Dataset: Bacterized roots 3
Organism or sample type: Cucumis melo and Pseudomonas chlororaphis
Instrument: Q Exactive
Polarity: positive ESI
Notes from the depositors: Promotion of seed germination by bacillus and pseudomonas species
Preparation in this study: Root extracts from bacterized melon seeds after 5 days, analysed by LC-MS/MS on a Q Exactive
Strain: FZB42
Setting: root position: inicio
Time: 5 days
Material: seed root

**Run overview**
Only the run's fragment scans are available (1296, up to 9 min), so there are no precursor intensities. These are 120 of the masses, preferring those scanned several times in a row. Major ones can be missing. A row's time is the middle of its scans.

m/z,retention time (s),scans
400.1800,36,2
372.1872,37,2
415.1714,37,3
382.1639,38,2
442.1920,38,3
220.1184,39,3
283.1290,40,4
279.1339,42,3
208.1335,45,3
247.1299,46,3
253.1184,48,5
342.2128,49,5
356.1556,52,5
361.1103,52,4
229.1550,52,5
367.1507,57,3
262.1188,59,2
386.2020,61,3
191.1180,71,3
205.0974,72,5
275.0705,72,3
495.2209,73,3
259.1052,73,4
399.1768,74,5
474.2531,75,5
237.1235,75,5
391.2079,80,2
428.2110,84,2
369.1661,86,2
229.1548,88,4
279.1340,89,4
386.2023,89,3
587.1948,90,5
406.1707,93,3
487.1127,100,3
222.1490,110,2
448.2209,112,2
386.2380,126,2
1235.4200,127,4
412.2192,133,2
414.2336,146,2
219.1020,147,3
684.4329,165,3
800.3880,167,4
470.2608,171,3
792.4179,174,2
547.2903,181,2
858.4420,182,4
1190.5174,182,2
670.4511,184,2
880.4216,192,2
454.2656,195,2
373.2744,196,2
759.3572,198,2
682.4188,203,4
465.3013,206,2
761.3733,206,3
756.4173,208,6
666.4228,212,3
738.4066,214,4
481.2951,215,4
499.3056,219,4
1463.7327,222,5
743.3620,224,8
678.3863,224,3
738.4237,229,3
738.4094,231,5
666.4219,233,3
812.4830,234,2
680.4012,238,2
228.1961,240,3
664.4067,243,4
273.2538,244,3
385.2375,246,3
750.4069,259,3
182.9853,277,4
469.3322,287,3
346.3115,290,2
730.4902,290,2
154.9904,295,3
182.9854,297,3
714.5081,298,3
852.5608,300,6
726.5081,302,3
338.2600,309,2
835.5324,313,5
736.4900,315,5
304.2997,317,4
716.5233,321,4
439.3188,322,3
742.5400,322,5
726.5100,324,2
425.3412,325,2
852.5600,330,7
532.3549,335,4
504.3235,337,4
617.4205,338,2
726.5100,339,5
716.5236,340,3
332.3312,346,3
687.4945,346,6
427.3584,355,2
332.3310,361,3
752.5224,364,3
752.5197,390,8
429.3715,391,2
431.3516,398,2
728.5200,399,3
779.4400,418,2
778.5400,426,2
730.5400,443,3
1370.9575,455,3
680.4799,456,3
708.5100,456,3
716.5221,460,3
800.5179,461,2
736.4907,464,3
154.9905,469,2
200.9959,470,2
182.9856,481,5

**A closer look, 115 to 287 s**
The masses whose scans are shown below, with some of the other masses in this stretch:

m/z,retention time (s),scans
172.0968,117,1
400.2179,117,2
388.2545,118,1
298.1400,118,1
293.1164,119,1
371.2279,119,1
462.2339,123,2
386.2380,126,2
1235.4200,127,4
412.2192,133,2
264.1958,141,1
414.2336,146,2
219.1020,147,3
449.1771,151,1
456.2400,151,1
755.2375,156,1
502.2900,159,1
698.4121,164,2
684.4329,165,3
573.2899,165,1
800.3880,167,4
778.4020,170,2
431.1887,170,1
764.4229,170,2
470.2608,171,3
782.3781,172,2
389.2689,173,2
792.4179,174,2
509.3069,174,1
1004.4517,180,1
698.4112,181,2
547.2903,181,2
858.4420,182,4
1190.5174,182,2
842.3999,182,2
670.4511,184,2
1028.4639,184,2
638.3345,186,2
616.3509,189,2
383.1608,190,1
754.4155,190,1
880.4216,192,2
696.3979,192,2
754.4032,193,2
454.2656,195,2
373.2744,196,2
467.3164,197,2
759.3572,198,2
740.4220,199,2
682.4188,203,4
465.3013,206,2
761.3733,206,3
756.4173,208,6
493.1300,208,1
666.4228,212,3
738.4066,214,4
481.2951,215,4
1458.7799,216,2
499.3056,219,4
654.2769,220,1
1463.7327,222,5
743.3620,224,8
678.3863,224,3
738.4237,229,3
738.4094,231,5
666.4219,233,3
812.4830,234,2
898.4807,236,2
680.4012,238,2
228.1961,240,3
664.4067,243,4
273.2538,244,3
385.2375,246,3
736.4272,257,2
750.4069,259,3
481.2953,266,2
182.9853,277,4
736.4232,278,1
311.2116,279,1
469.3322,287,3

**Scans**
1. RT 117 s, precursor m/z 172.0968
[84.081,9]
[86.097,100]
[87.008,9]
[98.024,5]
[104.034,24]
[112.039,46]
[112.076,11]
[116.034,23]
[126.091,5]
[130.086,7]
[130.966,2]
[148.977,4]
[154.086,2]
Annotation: The ion is C8H14NO3+. May be an in-source fragment. Estimated probability 1.00.
Peak formulas, by exact mass:
  84.081 C5H10N+
  86.097 C5H12N+
  87.008 C3H3O3+
  98.024 C4H4NO2+
  104.034 C3H6NO3+
  112.039 C5H6NO2+
  112.076 C6H10NO+
  116.034 C4H6NO3+
  126.091 C7H12NO+
  130.086 C6H12NO2+

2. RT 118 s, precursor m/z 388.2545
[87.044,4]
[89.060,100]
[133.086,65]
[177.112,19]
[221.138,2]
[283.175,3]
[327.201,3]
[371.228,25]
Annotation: Best structure, with high confidence: Octaethylene glycol, OCCOCCOCCOCCOCCOCCOCCOCCO (C16H34O9, [M+NH4]+). Estimated probability 0.91. Class: Organooxygen compounds.
Ranked candidates for C16H34O9 [M+NH4]+:
  0.91 Octaethylene glycol, OCCOCCOCCOCCOCCOCCOCCOCCO
  0.09 something else
Peak formulas, by exact mass:
  87.044 C4H7O2+
  89.060 C4H9O2+
  133.086 C6H13O3+
  177.112 C8H17O4+
  371.228 C16H35O9+

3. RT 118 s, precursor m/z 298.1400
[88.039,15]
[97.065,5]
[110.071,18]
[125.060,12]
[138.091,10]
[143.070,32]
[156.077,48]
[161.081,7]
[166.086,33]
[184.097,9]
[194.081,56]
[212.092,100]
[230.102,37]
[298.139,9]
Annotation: Formula only (level 4): C13H19N3O5, [M+H]+.
Peak formulas, by exact mass:
  88.039 C3H6NO2+
  97.065 C6H9O+
  110.071 C5H8N3+
  125.060 C7H9O2+
  138.091 C8H12NO+
  143.070 C7H11O3+
  156.077 C6H10N3O2+
  161.081 C7H13O4+
  166.086 C9H12NO2+
  184.097 C9H14NO3+
  194.081 C10H12NO3+
  212.092 C10H14NO4+
  230.102 C10H16NO5+
  298.139 C13H20N3O5+ precursor

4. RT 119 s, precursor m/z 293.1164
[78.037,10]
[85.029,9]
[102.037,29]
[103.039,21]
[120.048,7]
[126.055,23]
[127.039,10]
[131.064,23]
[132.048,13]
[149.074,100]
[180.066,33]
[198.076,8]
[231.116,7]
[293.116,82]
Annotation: The ion is C11H21N2O5S+. Estimated probability 0.91.
Peak formulas, by exact mass:
  78.037 C2H8NS+
  85.029 C4H5O2+
  102.037 C4H8NS+
  103.039 C4H7O3+
  120.048 C4H10NOS+
  126.055 C6H8NO2+
  127.039 C6H7O3+
  131.064 C5H11N2S+
  132.048 C5H10NOS+
  149.074 C5H13N2OS+
  180.066 C9H10NO3+
  198.076 C9H12NO4+
  231.116 C10H19N2O2S+
  293.116 C11H21N2O5S+ precursor

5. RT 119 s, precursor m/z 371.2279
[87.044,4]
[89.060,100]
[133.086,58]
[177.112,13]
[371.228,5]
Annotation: Comes out with scan 2, and the two masses fit one molecule, C16H34O9, as [M+NH4]+ there and [M+H]+ here. The ion is then C16H35O9+.
Peak formulas, by exact mass:
  89.060 C4H9O2+
  133.086 C6H13O3+
  177.112 C8H17O4+
  371.228 C16H35O9+ precursor

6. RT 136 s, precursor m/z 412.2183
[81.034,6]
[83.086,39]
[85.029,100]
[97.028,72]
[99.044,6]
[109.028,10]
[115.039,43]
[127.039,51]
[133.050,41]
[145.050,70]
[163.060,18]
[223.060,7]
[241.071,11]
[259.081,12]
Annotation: [M+NH4]+ of C17H30O10; probably 3-Hexenylvicianoside, CCC=CCCOC1OC(COC2OCC(O)C(O)C2O)C(O)C(O)C1O or a near isomer. Estimated probability 0.74. Class: Fatty Acyls.
Ranked candidates for C17H30O10 [M+NH4]+:
  0.40 3-Hexenylvicianoside, CCC=CCCOC1OC(COC2OCC(O)C(O)C2O)C(O)C(O)C1O
  0.09 CCC=CCCOC1OC(COC2OC(CO)C(O)C2O)C(O)C(O)C1O
  0.04 CCC=CCCOC1OC(COC2OCC(O)(CO)C2O)C(O)C(O)C1O
  0.47 something else
Peak formulas, by exact mass:
  81.034 C5H5O+
  83.086 C6H11+
  85.029 C4H5O2+
  97.028 C5H5O2+
  99.044 C5H7O2+
  109.028 C6H5O2+
  115.039 C5H7O3+
  127.039 C6H7O3+
  133.050 C5H9O4+
  145.050 C6H9O4+
  163.060 C6H11O5+
  223.060 C11H11O5+

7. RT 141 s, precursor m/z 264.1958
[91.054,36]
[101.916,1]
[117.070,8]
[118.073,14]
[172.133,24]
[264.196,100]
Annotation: Likely formula C16H26NO2 ([M]+, ion C16H26NO2+). Estimated probability 0.83.
Ranked candidates for C16H26NO2 [M]+:
  0.15 C[N+](C)(CCCCCCC(=O)O)Cc1ccccc1 (in silico)
  0.85 something else
Peak formulas, by exact mass:
  91.054 C7H7+
  117.070 C9H9+
  172.133 C9H18NO2+
  264.196 C16H26NO2+ precursor

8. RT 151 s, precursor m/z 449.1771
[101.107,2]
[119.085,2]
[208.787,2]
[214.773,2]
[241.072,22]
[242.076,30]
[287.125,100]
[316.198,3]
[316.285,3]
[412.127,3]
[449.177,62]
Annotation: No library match. Candidate ion formulas, none certain: C19H33N2O6S2+ 0.18. Precursor loses C6H10O5 to 287.125.

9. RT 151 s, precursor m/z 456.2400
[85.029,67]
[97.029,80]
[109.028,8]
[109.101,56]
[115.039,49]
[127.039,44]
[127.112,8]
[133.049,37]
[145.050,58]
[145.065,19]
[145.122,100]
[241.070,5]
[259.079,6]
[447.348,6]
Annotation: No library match. Candidate ion formulas, none certain: C26H34NO6+ 0.26. Low-mass fragments fit 145.122 C8H17O2+, 127.112 C8H15O+, 127.039 C6H7O3+, 115.039 C5H7O3+, 109.101 C8H13+, 109.028 C6H5O2+, 97.029 C5H5O2+, 85.029 C4H5O2+.

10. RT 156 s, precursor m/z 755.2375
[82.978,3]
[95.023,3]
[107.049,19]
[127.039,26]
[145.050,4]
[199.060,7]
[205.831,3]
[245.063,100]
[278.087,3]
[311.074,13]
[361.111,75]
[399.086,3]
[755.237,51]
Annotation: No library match. No confident formula. Low-mass fragments fit 127.039 C6H7O3+, 107.049 C7H7O+.

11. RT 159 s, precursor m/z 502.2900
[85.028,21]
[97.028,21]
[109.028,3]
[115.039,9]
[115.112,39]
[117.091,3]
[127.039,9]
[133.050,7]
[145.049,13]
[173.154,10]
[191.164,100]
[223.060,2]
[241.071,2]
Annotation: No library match. Candidate ion formulas, none certain: C23H46NNaO7P+ 0.53. Top candidate: [M+Na]+ of C23H46NO7P. Under C23H46NNaO7P+: peaks explained: 191.164 C10H23O3+, 173.154 C10H21O2+, 145.049 C6H9O4+, 133.050 C5H9O4+, 127.039 C6H7O3+, 115.112 C7H15O+, 115.039 C5H7O3+, 97.028 C5H5O2+, 85.028 C4H5O2+.

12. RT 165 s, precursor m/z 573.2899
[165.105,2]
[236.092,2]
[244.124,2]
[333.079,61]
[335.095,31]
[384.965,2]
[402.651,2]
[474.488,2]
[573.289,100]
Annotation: Tentative composition C26H46NaO12+. Estimated probability 0.65.
Peak formulas, by exact mass:
  333.079 C11H18NaO10+
  335.095 C11H20NaO10+
  573.289 C26H46NaO12+ precursor

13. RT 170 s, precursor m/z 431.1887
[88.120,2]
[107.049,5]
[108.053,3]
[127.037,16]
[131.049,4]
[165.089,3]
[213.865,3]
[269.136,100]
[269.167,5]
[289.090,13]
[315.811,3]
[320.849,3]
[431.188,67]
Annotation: Tentative composition C18H32NaO10+. Estimated probability 0.87.
Peak formulas, by exact mass:
  107.049 C7H7O+
  127.037 C4H8NaO3+
  269.136 C12H22NaO5+
  289.090 C10H18NaO8+
  431.188 C18H32NaO10+ precursor

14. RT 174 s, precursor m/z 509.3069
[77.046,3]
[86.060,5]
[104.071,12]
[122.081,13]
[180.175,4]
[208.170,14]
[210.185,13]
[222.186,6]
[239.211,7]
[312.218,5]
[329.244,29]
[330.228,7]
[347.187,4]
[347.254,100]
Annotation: Likely formula C23H44N2O10 ([M+H]+, ion C23H45N2O10+). Estimated probability 0.88.
Peak formulas, by exact mass:
  86.060 C4H8NO+
  104.071 C4H10NO2+
  122.081 C4H12NO3+
  180.175 C12H22N+
  208.170 C13H22NO+
  210.185 C13H24NO+
  222.186 C14H24NO+
  239.211 C14H27N2O+
  312.218 C17H30NO4+
  329.244 C17H33N2O4+
  330.228 C17H32NO5+
  347.187 C20H27O5+
  347.254 C17H35N2O5+

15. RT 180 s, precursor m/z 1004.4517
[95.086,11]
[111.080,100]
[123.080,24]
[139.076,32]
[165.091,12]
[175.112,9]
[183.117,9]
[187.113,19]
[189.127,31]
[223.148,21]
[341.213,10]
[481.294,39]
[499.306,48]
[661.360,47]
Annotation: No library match. No confident formula. Low-mass fragments fit 111.080 C7H11O+, 95.086 C7H11+.

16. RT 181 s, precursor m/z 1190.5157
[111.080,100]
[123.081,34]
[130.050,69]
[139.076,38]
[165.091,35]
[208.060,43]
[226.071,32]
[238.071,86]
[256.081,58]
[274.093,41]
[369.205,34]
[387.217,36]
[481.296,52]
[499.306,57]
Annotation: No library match. No confident formula. Low-mass fragments fit 130.050 C5H8NO3+, 123.081 C8H11O+, 111.080 C7H11O+.

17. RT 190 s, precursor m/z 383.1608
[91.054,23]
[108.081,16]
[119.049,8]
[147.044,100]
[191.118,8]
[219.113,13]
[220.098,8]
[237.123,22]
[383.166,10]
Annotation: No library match. Candidate ion formulas, none certain: C21H23N2O5+ 0.86. Top candidate: [M+H]+ of C21H22N2O5. Under C21H23N2O5+: peaks explained: 237.123 C12H17N2O3+, 220.098 C12H14NO3+, 219.113 C12H15N2O2+, 191.118 C11H15N2O+, 147.044 C9H7O2+, 119.049 C8H7O+, 108.081 C7H10N+, 91.054 C7H7+.

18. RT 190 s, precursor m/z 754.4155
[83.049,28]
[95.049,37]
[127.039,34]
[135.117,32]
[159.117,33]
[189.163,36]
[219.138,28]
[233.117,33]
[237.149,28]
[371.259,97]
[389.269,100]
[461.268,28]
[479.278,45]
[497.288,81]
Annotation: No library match. Candidate ion formulas, none certain: C42H60NO11+ 0.16; C35H65NO14P+ 0.11. Low-mass fragments fit 159.117 C12H15+, 135.117 C10H15+, 127.039 C6H7O3+, 95.049 C6H7O+, 83.049 C5H7O+.

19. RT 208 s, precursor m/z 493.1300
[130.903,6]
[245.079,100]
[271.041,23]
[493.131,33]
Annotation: Likely formula C21H26O12 ([M+Na]+, ion C21H26NaO12+). A better scan would help confirm this. Estimated probability 0.82.
Ranked candidates for C21H26O12 [M+Na]+:
  0.11 CCCCOC(=O)c1ccccc1C(=O)OC1OC(COC(=O)CC(=O)O)C(O)C(O)C1O (in silico)
  0.89 something else
Peak formulas, by exact mass:
  245.079 C12H14NaO4+
  493.131 C21H26NaO12+ precursor

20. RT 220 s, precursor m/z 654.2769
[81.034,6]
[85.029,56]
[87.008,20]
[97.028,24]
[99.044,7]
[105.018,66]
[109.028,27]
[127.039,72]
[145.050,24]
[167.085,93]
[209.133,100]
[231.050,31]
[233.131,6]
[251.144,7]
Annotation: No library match. Candidate ion formulas, none certain: C31H44NO14+ 0.66. Top candidate: [M+NH4]+ of C31H40O14. Under C31H44NO14+: peaks explained: 251.144 C18H19O+, 231.050 C9H11O7+, 209.133 C16H17+, 167.085 C13H11+, 145.050 C6H9O4+, 127.039 C6H7O3+, 109.028 C6H5O2+, 105.018 C3H5O4+, 99.044 C5H7O2+, 97.028 C5H5O2+, 87.008 C3H3O3+, 85.029 C4H5O2+, 81.034 C5H5O+.

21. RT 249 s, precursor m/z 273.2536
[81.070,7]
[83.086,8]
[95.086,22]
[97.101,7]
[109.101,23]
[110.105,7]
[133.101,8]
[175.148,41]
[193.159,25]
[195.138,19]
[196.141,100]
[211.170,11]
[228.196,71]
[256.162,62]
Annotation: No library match. No confident formula. Precursor loses C2H7N to 228.196. Low-mass fragments fit 109.101 C8H13+, 97.101 C7H13+, 95.086 C7H11+, 83.086 C6H11+, 81.070 C6H9+.

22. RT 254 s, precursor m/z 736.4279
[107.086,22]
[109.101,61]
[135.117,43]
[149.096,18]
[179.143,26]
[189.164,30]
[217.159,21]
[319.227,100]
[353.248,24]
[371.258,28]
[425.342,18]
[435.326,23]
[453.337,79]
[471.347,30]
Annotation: Likely formula C39H58O12 ([M+NH4]+, ion C39H62NO12+). Estimated probability 0.87.
Peak formulas, by exact mass:
  107.086 C8H11+
  109.101 C8H13+
  135.117 C10H15+
  149.096 C10H13O+
  179.143 C12H19O+
  189.164 C14H21+
  217.159 C15H21O+
  319.227 C20H31O3+
  353.248 C24H33O2+
  371.258 C24H35O3+
  425.342 C29H45O2+
  435.326 C30H43O2+
  453.337 C30H45O3+
  471.347 C30H47O4+

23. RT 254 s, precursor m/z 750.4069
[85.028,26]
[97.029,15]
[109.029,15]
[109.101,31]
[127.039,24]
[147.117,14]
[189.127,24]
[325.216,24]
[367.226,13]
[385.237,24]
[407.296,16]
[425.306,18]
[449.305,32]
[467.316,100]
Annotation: Likely formula C39H56O13 ([M+NH4]+, ion C39H60NO13+). Estimated probability 0.81.
Ranked candidates for C39H56O13 [M+NH4]+:
  0.17 CC(C)=CC1CC(C)(O)C2C(CC3(C)C4CC=C5C(CC(OC6OC(COC(=O)CC(=O)O)C(O)C(O)C6O)C(=O)C5(C)C)C4(C)C(=O)CC23C)O1 (in silico)
  0.83 something else
Peak formulas, by exact mass:
  85.028 C4H5O2+
  97.029 C5H5O2+
  109.029 C6H5O2+
  109.101 C8H13+
  127.039 C6H7O3+
  147.117 C11H15+
  189.127 C13H17O+
  325.216 C22H29O2+
  367.226 C24H31O3+
  385.237 C24H33O4+
  407.296 C28H39O2+
  425.306 C28H41O3+
  449.305 C30H41O3+
  467.316 C30H43O4+

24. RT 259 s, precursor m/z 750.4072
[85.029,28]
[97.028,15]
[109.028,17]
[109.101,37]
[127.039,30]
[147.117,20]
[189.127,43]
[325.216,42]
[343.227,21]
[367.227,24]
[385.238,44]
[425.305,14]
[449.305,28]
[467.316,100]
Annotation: Likely formula C39H56O13 ([M+NH4]+, ion C39H60NO13+). Estimated probability 0.81.
Ranked candidates for C39H56O13 [M+NH4]+:
  0.17 CC(C)=CC1CC(C)(O)C2C(CC3(C)C4CC=C5C(CC(OC6OC(COC(=O)CC(=O)O)C(O)C(O)C6O)C(=O)C5(C)C)C4(C)C(=O)CC23C)O1 (in silico)
  0.83 something else
Peak formulas, by exact mass:
  85.029 C4H5O2+
  97.028 C5H5O2+
  109.028 C6H5O2+
  109.101 C8H13+
  127.039 C6H7O3+
  147.117 C11H15+
  189.127 C13H17O+
  325.216 C22H29O2+
  343.227 C22H31O3+
  367.227 C24H31O3+
  385.238 C24H33O4+
  425.305 C28H41O3+
  449.305 C30H41O3+
  467.316 C30H43O4+

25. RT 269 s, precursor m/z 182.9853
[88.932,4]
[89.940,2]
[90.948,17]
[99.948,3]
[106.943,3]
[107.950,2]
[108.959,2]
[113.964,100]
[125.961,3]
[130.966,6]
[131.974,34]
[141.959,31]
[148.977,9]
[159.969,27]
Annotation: Reads as inorganic or metal-containing ion. Estimated probability 0.80.

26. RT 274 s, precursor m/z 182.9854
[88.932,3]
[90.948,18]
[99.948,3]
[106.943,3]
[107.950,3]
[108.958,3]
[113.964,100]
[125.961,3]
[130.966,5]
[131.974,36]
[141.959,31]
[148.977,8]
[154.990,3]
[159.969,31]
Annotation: Reads as inorganic or metal-containing ion. Estimated probability 0.80.

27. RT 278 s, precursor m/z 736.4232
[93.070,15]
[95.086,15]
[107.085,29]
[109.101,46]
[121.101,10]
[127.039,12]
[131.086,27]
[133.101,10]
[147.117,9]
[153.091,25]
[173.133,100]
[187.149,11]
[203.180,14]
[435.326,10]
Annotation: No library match. Candidate ion formulas, none certain: C46H58NO7+ 0.11. Low-mass fragments fit 173.133 C13H17+, 147.117 C11H15+, 133.101 C10H13+, 131.086 C10H11+, 127.039 C6H7O3+, 121.101 C9H13+, 109.101 C8H13+, 107.085 C8H11+, 95.086 C7H11+, 93.070 C7H9+.

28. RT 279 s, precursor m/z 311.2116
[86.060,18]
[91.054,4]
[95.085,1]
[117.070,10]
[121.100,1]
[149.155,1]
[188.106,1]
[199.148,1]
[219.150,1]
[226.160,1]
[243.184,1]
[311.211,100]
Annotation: The ion is C20H27N2O+. Estimated probability 0.99. Class: Benzene and substituted derivatives.
Peak formulas, by exact mass:
  86.060 C4H8NO+
  91.054 C7H7+
  95.085 C7H11+
  117.070 C9H9+
  188.106 C12H14NO+
  199.148 C15H19+
  226.160 C16H20N+
  311.211 C20H27N2O+ precursor

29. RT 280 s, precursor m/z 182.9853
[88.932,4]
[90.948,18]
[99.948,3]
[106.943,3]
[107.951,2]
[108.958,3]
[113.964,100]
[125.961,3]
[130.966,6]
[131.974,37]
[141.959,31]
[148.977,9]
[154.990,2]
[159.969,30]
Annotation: Reads as inorganic or metal-containing ion. Estimated probability 0.80.

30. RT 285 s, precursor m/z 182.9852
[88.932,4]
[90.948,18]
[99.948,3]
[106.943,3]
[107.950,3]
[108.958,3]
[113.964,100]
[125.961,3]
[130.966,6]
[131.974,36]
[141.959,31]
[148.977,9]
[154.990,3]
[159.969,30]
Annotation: Reads as inorganic or metal-containing ion. Estimated probability 0.80.

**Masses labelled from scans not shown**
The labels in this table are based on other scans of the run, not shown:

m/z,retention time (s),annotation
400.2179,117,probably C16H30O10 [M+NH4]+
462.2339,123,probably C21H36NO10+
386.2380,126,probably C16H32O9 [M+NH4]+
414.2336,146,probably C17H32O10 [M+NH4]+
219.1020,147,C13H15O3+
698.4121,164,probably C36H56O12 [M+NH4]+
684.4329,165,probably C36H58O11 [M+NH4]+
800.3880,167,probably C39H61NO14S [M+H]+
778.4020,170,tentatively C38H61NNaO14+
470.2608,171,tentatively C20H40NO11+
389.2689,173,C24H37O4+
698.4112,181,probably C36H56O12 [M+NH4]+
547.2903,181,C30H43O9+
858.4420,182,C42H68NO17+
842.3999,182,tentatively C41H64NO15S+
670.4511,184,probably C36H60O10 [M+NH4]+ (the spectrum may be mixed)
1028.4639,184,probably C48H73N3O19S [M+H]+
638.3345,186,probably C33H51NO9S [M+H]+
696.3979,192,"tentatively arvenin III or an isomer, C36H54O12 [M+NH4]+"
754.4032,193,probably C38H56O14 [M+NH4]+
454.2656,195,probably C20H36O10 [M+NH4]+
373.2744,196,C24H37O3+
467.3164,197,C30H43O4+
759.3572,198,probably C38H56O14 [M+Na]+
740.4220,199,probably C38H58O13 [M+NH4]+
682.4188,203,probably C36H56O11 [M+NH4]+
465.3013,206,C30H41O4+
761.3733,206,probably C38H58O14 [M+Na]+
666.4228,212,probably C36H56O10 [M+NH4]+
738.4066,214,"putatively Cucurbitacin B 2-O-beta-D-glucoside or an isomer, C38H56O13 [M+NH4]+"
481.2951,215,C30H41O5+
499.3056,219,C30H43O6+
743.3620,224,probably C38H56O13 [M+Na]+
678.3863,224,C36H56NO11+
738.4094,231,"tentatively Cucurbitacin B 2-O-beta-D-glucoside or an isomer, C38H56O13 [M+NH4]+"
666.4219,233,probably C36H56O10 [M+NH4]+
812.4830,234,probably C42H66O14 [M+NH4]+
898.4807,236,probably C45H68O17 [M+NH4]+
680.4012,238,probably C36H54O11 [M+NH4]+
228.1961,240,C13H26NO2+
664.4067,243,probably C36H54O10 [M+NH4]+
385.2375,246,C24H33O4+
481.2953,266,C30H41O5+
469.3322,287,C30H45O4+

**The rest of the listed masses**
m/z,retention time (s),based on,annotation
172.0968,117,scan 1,C8H14NO3+
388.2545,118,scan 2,"Octaethylene glycol, C16H34O9 [M+NH4]+, usually a lab contaminant"
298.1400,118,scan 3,probably C13H19N3O5 [M+H]+
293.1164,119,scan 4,C11H21N2O5S+
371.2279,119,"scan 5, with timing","probably [M+H]+ of the molecule that gives 388.2545 (Octaethylene glycol), usually a lab contaminant"
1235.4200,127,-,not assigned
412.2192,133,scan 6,"likely 3-Hexenylvicianoside or an isomer, C17H30O10 [M+NH4]+"
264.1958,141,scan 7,probably C16H26NO2 [M]+
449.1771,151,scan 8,not assigned
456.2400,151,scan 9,not assigned
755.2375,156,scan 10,not assigned
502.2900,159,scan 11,not assigned
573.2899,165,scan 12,tentatively C26H46NaO12+
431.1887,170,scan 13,tentatively C18H32NaO10+
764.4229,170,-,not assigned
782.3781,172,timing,probably [M+H-H2O]+ of the molecule that gives 800.3880 (C39H61NO14S)
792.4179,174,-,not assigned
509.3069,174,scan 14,probably C23H44N2O10 [M+H]+
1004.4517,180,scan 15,not assigned
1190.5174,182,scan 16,not assigned
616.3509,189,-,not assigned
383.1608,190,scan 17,not assigned
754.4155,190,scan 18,not assigned
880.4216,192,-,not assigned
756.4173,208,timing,probably [M+NH4]+ of the molecule that gives 761.3733 (C38H58O14)
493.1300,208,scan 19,probably C21H26O12 [M+Na]+
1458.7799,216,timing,probably [2M+NH4]+ of the molecule that gives 738.4066 (putatively Cucurbitacin B 2-O-beta-D-glucoside or an isomer)
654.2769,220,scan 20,not assigned
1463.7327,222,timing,probably [2M+Na]+ of the molecule that gives 743.3620 (C38H56O13)
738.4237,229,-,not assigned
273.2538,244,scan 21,not assigned
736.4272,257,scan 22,probably C39H58O12 [M+NH4]+
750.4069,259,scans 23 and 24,probably C39H56O13 [M+NH4]+
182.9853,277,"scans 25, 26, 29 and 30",probably an inorganic or metal-containing ion
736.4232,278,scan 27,not assigned
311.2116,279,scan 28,C20H27N2O+

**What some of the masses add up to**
- At 118 s, 2 masses probably come from one molecule, Octaethylene glycol (C16H34O9), usually a lab contaminant: 388.2545 [M+NH4]+ and 371.2279 [M+H]+.
- At 167 s, 2 masses probably come from one molecule, C39H61NO14S: 800.3880 [M+H]+ and 782.3781 [M+H-H2O]+.
- At 206 s, 2 masses probably come from one molecule, C38H58O14: 761.3733 [M+Na]+ and 756.4173 [M+NH4]+.
- At 214 s, 2 masses probably come from one molecule, putatively Cucurbitacin B 2-O-beta-D-glucoside or an isomer (C38H56O13): 738.4066 [M+NH4]+ and 1458.7799 [2M+NH4]+.
- At 224 s, 2 masses probably come from one molecule, C38H56O13: 743.3620 [M+Na]+ and 1463.7327 [2M+Na]+.